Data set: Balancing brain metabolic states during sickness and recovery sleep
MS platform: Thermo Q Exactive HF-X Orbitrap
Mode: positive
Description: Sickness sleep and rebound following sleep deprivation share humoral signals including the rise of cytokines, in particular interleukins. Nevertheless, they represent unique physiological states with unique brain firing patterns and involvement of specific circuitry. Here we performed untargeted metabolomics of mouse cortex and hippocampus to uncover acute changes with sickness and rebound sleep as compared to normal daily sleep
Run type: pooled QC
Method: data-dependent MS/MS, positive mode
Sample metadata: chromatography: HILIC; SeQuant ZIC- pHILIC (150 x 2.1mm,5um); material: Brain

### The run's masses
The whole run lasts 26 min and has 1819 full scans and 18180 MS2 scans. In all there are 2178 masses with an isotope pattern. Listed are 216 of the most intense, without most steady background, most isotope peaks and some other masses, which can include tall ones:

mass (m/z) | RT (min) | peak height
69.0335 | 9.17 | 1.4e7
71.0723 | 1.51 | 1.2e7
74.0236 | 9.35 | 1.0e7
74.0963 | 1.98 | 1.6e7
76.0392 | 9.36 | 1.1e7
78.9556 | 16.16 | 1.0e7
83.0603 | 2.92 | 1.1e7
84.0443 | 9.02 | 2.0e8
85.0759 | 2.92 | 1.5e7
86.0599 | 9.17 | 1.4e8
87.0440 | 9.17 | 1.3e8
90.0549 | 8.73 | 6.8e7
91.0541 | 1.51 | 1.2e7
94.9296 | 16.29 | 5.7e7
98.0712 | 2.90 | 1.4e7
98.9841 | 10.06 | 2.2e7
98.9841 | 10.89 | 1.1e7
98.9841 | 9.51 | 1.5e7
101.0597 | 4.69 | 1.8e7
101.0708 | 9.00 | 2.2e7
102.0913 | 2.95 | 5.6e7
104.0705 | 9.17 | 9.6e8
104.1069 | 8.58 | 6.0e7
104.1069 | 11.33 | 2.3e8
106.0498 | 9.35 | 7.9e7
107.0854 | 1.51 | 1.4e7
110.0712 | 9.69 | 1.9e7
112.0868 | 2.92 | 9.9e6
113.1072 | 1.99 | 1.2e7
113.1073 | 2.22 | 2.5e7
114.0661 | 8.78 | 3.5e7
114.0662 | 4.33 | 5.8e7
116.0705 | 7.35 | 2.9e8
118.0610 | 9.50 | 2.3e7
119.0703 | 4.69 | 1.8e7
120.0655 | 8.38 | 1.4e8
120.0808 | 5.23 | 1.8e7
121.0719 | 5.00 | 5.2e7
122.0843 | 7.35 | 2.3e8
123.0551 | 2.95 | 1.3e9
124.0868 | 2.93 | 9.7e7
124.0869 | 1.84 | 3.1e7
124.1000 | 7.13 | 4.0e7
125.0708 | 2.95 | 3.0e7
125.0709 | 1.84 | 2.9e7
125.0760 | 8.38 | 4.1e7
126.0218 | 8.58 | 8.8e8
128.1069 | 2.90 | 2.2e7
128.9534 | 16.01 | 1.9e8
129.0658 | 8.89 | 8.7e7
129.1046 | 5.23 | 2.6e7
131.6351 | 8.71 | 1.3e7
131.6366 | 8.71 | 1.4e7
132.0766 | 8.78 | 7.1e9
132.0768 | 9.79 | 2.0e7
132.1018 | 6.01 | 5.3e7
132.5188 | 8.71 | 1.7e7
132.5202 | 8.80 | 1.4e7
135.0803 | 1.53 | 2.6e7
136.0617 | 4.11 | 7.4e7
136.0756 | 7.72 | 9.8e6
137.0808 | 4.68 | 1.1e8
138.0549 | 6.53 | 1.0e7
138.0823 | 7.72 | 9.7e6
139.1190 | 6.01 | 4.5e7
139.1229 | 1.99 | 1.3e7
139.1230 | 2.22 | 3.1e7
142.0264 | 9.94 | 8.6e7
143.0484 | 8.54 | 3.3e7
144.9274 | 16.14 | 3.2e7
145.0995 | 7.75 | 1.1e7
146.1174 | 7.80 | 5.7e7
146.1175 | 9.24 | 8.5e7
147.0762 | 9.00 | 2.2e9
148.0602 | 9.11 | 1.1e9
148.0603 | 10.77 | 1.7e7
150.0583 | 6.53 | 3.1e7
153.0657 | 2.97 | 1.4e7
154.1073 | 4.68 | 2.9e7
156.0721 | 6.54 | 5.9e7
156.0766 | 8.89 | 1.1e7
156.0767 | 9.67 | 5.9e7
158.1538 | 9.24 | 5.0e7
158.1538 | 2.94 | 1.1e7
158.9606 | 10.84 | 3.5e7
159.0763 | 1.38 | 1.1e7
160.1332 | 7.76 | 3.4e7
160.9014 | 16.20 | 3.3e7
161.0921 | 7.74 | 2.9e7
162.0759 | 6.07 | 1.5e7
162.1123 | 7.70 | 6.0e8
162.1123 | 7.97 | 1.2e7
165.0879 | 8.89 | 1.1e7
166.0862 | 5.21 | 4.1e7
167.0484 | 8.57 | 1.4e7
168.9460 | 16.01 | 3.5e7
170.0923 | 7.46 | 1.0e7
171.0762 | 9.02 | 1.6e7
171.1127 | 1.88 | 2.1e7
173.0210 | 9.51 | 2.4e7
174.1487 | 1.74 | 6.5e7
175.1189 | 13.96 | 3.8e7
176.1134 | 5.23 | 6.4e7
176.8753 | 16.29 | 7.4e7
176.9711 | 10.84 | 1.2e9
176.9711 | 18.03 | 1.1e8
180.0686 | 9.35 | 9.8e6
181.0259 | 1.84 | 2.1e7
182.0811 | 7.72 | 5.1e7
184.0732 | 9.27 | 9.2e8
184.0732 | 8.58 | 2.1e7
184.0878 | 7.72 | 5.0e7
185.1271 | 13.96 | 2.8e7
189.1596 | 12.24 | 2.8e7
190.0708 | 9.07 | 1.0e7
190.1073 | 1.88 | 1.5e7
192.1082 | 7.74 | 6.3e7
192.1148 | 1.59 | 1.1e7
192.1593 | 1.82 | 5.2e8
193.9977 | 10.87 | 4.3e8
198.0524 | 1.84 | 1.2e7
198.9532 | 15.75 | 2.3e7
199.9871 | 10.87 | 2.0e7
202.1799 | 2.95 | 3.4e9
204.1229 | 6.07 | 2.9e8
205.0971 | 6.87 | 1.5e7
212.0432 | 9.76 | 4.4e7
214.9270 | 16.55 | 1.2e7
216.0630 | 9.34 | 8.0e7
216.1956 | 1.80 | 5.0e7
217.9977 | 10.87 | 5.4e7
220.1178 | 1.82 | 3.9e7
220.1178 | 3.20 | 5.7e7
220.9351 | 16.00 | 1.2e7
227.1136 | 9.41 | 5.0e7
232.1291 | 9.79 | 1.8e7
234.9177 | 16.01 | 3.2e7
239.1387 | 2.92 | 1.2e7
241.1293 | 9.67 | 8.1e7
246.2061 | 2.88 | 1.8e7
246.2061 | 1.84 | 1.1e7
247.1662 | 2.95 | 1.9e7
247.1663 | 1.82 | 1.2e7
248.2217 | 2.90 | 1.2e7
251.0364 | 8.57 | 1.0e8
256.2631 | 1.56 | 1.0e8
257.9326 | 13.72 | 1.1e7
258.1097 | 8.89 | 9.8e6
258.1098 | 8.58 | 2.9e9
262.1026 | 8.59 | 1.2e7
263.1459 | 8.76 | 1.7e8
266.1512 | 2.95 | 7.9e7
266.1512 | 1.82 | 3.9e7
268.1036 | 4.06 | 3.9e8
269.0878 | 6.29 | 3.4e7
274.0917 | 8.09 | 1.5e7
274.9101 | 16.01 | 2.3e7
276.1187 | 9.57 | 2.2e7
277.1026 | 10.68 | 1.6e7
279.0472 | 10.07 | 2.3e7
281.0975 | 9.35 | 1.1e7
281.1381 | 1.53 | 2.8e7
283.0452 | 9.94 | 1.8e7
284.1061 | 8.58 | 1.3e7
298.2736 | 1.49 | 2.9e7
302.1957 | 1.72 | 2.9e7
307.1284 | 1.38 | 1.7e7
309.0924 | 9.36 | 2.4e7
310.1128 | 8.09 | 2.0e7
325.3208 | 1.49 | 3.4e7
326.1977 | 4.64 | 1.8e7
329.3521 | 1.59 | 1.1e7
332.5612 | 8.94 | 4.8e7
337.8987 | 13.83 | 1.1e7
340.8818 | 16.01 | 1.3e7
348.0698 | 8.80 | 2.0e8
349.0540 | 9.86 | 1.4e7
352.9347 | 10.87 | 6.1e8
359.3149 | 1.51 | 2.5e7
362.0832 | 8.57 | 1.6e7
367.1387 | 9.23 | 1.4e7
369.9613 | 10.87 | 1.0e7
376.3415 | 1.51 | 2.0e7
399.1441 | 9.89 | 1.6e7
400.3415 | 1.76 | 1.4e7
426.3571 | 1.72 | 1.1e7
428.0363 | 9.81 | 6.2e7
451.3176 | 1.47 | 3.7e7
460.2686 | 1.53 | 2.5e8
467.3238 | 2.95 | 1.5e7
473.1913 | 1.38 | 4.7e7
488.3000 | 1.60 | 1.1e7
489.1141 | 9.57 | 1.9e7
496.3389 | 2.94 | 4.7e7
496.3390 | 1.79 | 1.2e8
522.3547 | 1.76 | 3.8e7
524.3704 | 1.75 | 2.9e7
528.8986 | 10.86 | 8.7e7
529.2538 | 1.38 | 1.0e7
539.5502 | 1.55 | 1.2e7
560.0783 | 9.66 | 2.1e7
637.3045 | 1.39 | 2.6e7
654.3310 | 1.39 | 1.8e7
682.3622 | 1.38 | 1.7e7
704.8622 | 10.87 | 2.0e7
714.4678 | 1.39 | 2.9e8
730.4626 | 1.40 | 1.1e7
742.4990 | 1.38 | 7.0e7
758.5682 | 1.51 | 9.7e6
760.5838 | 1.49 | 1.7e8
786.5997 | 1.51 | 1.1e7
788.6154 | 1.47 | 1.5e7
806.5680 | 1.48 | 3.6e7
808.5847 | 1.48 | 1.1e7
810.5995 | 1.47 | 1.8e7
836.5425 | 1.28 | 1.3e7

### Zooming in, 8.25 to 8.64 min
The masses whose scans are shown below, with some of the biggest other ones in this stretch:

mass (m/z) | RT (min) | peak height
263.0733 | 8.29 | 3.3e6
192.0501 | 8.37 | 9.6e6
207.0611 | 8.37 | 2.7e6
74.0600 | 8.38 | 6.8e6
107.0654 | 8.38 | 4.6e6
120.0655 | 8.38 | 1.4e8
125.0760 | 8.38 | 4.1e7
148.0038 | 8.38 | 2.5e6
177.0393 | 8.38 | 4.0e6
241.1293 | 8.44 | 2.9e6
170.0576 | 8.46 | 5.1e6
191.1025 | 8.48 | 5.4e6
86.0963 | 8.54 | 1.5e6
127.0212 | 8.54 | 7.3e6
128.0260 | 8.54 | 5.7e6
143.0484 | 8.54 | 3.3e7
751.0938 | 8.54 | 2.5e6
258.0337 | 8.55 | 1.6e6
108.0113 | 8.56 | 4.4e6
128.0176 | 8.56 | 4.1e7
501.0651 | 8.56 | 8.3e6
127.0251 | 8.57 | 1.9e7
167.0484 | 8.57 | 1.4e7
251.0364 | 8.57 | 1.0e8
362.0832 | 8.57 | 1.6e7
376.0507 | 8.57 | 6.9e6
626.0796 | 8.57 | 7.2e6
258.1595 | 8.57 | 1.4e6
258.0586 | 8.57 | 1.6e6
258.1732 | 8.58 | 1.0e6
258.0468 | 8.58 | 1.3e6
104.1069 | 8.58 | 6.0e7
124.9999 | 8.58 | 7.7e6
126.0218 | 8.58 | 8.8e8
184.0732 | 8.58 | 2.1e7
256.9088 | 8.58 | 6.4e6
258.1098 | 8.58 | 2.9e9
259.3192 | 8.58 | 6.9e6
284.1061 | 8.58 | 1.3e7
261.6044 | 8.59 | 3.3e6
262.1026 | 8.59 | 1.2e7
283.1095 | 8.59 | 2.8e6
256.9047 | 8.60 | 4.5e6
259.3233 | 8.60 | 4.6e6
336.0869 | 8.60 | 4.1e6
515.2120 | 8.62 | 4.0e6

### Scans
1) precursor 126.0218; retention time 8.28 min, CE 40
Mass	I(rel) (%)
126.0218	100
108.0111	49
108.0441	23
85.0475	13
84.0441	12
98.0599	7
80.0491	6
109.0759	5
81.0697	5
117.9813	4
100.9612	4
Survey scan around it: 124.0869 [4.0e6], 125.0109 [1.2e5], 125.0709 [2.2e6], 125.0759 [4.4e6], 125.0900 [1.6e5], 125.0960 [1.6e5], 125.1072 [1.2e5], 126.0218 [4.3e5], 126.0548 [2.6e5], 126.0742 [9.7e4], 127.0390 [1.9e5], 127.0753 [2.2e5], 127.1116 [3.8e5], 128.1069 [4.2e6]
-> Tentatively Taurine, NCCS(=O)(=O)O (C2H7NO3S, [M+H]+). The spectrum may be mixed.

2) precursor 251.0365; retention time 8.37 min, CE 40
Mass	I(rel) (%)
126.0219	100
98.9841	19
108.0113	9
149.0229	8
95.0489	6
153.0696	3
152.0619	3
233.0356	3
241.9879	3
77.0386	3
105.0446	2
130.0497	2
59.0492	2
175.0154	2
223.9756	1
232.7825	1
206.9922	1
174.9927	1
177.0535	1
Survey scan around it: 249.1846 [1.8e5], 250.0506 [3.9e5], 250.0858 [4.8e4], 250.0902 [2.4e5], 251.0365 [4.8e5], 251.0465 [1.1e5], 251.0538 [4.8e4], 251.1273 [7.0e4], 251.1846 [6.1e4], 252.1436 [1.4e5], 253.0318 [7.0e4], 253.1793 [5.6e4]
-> Elutes with scan 1, and the two masses fit one molecule, C2H7NO3S, as [M+H]+ there and [2M+H]+ here. That would make the ion C4H15N2O6S2+.
Assigned peaks:
  126.0219 C2H8NO3S+
  108.0113 C2H6NO2S+

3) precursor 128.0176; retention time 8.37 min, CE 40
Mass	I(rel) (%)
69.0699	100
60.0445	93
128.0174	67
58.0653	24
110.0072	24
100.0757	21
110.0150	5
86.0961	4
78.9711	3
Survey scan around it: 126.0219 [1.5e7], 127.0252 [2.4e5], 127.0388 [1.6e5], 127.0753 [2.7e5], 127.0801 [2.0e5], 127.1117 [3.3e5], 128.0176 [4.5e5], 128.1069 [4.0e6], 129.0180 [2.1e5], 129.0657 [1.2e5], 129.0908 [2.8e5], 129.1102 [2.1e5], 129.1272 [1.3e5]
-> No formula scored well. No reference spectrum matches. The spectrum may be mixed.

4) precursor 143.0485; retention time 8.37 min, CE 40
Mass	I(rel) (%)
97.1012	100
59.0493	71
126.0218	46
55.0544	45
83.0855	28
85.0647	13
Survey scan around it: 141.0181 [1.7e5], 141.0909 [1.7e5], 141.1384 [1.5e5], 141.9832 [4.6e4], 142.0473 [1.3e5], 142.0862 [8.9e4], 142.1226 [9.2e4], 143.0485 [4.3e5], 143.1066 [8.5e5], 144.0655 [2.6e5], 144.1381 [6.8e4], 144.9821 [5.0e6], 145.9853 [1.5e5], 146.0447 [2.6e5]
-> Comes out with scan 1, and the two masses fit one molecule, C2H7NO3S, as [M+H]+ there and [M+NH4]+ here. So this ion is probably C2H11N2O3S+.

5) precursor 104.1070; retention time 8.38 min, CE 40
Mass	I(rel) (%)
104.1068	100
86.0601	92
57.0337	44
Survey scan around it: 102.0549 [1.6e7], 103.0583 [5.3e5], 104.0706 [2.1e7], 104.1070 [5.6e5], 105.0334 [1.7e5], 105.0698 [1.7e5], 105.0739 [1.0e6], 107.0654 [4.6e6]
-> Ion formula C5H14NO+; adduct and structure open. Possibly formed in the source. The spectrum may be mixed.

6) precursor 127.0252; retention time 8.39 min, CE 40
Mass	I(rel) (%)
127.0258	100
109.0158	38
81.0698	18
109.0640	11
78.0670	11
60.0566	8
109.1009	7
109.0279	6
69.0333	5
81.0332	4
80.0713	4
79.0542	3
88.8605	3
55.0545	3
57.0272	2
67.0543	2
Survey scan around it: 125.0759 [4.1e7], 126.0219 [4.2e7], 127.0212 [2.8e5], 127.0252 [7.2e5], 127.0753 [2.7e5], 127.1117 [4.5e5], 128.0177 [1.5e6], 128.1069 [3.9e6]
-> Ion formula C2H8NO3S+; adduct and structure open. What was isolated is the M+1 isotope of that ion. The spectrum may be mixed.

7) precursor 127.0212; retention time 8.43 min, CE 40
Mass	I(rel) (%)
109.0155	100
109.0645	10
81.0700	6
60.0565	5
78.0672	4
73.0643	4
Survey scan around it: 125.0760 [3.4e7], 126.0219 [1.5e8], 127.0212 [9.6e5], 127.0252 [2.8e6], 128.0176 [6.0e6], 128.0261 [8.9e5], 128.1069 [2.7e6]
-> No formula scored well. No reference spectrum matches. The spectrum may be mixed.

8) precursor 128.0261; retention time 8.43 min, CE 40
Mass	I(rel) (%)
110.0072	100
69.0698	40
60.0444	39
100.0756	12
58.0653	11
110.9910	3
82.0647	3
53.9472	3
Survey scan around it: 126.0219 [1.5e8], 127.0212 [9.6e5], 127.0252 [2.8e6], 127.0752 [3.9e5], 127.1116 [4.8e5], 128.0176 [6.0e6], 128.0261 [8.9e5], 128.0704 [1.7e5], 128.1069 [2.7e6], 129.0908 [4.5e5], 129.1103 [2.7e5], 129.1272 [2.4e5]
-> No formula scored well. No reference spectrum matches. The spectrum may be mixed.

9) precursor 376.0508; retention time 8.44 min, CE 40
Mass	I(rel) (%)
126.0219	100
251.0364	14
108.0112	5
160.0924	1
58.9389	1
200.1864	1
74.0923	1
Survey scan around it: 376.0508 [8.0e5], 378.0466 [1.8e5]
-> Ranked ion formulas (unconfirmed): C17H15ClN3O3S+ 0.10. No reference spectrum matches.

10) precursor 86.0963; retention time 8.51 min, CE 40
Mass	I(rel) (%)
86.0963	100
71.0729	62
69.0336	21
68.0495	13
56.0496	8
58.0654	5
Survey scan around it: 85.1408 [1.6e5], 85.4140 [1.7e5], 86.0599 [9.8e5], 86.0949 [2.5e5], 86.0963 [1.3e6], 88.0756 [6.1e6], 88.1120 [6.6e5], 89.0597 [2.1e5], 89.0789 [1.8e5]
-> Ion formula C5H12N+; adduct and structure open. Possibly formed in the source. Estimated probability 0.98.
Assigned peaks:
  86.0963 C5H12N+ (precursor)
  58.0654 C3H8N+ loss of C2H4
  56.0496 C3H6N+ loss of C2H6

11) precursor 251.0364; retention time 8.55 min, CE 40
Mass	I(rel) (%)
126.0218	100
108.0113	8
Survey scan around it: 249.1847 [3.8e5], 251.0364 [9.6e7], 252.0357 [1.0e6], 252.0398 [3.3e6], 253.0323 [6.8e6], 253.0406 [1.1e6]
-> This mass peaks at the same time as that of scan 1, and together they fit one molecule, C2H7NO3S, as [M+H]+ there and [2M+H]+ here. So this ion is probably C4H15N2O6S2+.
Assigned peaks:
  126.0218 C2H8NO3S+
  108.0113 C2H6NO2S+

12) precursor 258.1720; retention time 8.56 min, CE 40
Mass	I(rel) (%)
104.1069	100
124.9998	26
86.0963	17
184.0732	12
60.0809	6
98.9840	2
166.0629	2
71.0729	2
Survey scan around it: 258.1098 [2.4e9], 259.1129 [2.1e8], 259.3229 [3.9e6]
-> Low-mass fragments fit 86.0963 C5H12N+, 60.0809 C3H10N+. No formula scored well. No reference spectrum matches. The spectrum may be mixed.

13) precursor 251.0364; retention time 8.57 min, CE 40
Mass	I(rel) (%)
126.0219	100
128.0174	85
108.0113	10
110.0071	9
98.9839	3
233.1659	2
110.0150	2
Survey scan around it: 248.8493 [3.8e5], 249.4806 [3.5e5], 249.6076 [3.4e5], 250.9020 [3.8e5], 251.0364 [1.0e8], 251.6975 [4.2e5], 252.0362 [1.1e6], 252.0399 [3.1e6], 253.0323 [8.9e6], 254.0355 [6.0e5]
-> This mass peaks at the same time as that of scan 1, and together they fit one molecule, C2H7NO3S, as [M+H]+ there and [2M+H]+ here. So this ion is probably C4H15N2O6S2+.
Assigned peaks:
  126.0219 C2H8NO3S+
  108.0113 C2H6NO2S+

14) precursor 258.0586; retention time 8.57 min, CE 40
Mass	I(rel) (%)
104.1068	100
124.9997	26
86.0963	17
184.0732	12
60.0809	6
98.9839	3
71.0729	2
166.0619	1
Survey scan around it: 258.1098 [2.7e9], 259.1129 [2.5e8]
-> Low-mass fragments fit 60.0809 C3H10N+. No formula scored well. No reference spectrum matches. The spectrum may be mixed.

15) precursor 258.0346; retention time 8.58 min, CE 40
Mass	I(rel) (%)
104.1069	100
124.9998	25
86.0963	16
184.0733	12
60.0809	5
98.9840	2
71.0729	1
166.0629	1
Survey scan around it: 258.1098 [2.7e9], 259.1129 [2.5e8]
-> No formula scored well. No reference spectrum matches. The spectrum may be mixed.

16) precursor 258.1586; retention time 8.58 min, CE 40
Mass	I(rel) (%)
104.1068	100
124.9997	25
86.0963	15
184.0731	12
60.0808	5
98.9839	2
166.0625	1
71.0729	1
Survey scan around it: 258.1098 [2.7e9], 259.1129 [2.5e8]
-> Low-mass fragments fit 104.1068 C5H14NO+, 86.0963 C5H12N+, 60.0808 C3H10N+. No formula scored well. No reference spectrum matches. The spectrum may be mixed.

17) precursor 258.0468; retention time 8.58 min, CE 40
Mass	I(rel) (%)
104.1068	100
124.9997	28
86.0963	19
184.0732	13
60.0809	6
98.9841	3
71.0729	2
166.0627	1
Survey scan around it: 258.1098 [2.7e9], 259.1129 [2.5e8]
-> No formula scored well. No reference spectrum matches. The spectrum may be mixed.

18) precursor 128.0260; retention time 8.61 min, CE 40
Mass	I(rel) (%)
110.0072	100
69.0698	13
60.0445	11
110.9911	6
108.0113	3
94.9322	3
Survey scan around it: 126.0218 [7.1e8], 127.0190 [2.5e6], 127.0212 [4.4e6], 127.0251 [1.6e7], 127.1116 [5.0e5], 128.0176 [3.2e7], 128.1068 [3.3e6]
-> No formula scored well. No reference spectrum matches. The spectrum may be mixed.

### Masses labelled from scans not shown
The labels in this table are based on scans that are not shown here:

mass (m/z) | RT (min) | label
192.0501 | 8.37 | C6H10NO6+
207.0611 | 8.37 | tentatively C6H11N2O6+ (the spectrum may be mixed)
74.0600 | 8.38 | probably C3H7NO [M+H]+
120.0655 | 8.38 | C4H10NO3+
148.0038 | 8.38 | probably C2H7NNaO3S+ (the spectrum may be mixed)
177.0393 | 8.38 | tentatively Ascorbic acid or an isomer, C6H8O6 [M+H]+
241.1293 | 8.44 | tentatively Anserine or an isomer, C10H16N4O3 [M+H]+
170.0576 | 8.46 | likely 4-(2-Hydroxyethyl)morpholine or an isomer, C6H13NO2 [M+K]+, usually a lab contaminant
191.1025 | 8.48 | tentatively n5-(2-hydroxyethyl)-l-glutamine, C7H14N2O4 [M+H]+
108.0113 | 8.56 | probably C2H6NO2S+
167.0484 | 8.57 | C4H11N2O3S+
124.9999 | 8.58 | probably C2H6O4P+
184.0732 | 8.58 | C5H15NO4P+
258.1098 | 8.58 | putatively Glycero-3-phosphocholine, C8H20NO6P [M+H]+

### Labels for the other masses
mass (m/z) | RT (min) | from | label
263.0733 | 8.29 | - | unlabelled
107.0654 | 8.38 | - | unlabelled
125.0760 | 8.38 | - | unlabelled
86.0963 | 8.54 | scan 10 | probably C5H12N+
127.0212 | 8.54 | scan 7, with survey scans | probably an isotope peak of 126.0218
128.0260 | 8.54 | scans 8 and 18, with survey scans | probably an isotope peak of 126.0218
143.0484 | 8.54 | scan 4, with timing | probably [M+NH4]+ of the molecule that gives 126.0218 (tentatively Taurine)
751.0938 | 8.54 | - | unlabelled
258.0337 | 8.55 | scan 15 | unlabelled
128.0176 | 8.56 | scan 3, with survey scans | probably an isotope peak of 126.0218
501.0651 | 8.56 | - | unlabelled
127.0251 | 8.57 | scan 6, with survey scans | probably an isotope peak of 126.0218
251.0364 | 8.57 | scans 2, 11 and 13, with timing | probably [2M+H]+ of the molecule that gives 126.0218 (tentatively Taurine)
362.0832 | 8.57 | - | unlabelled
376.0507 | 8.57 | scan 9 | unlabelled
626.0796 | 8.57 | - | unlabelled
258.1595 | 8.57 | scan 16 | unlabelled
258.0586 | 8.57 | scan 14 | unlabelled
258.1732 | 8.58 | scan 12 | unlabelled
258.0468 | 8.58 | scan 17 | unlabelled
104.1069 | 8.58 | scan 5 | probably C5H14NO+ (the spectrum may be mixed)
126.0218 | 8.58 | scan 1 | tentatively Taurine, C2H7NO3S [M+H]+ (the spectrum may be mixed)
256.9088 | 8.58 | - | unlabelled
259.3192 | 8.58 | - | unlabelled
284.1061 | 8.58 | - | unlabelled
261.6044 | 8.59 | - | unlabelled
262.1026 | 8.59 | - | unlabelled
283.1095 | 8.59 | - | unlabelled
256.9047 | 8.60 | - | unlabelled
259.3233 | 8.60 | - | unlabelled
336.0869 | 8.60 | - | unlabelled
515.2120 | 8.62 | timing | probably [2M+H]+ of the molecule that gives 258.1098 (putatively Glycero-3-phosphocholine)

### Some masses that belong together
- At 8.58 min, 2 masses probably come from one molecule, putatively Glycero-3-phosphocholine (C8H20NO6P): 258.1098 [M+H]+ and 515.2120 [2M+H]+.
- At 8.58 min, 3 masses probably come from one molecule, tentatively Taurine (C2H7NO3S): 126.0218 [M+H]+, 143.0484 [M+NH4]+ and 251.0364 [2M+H]+.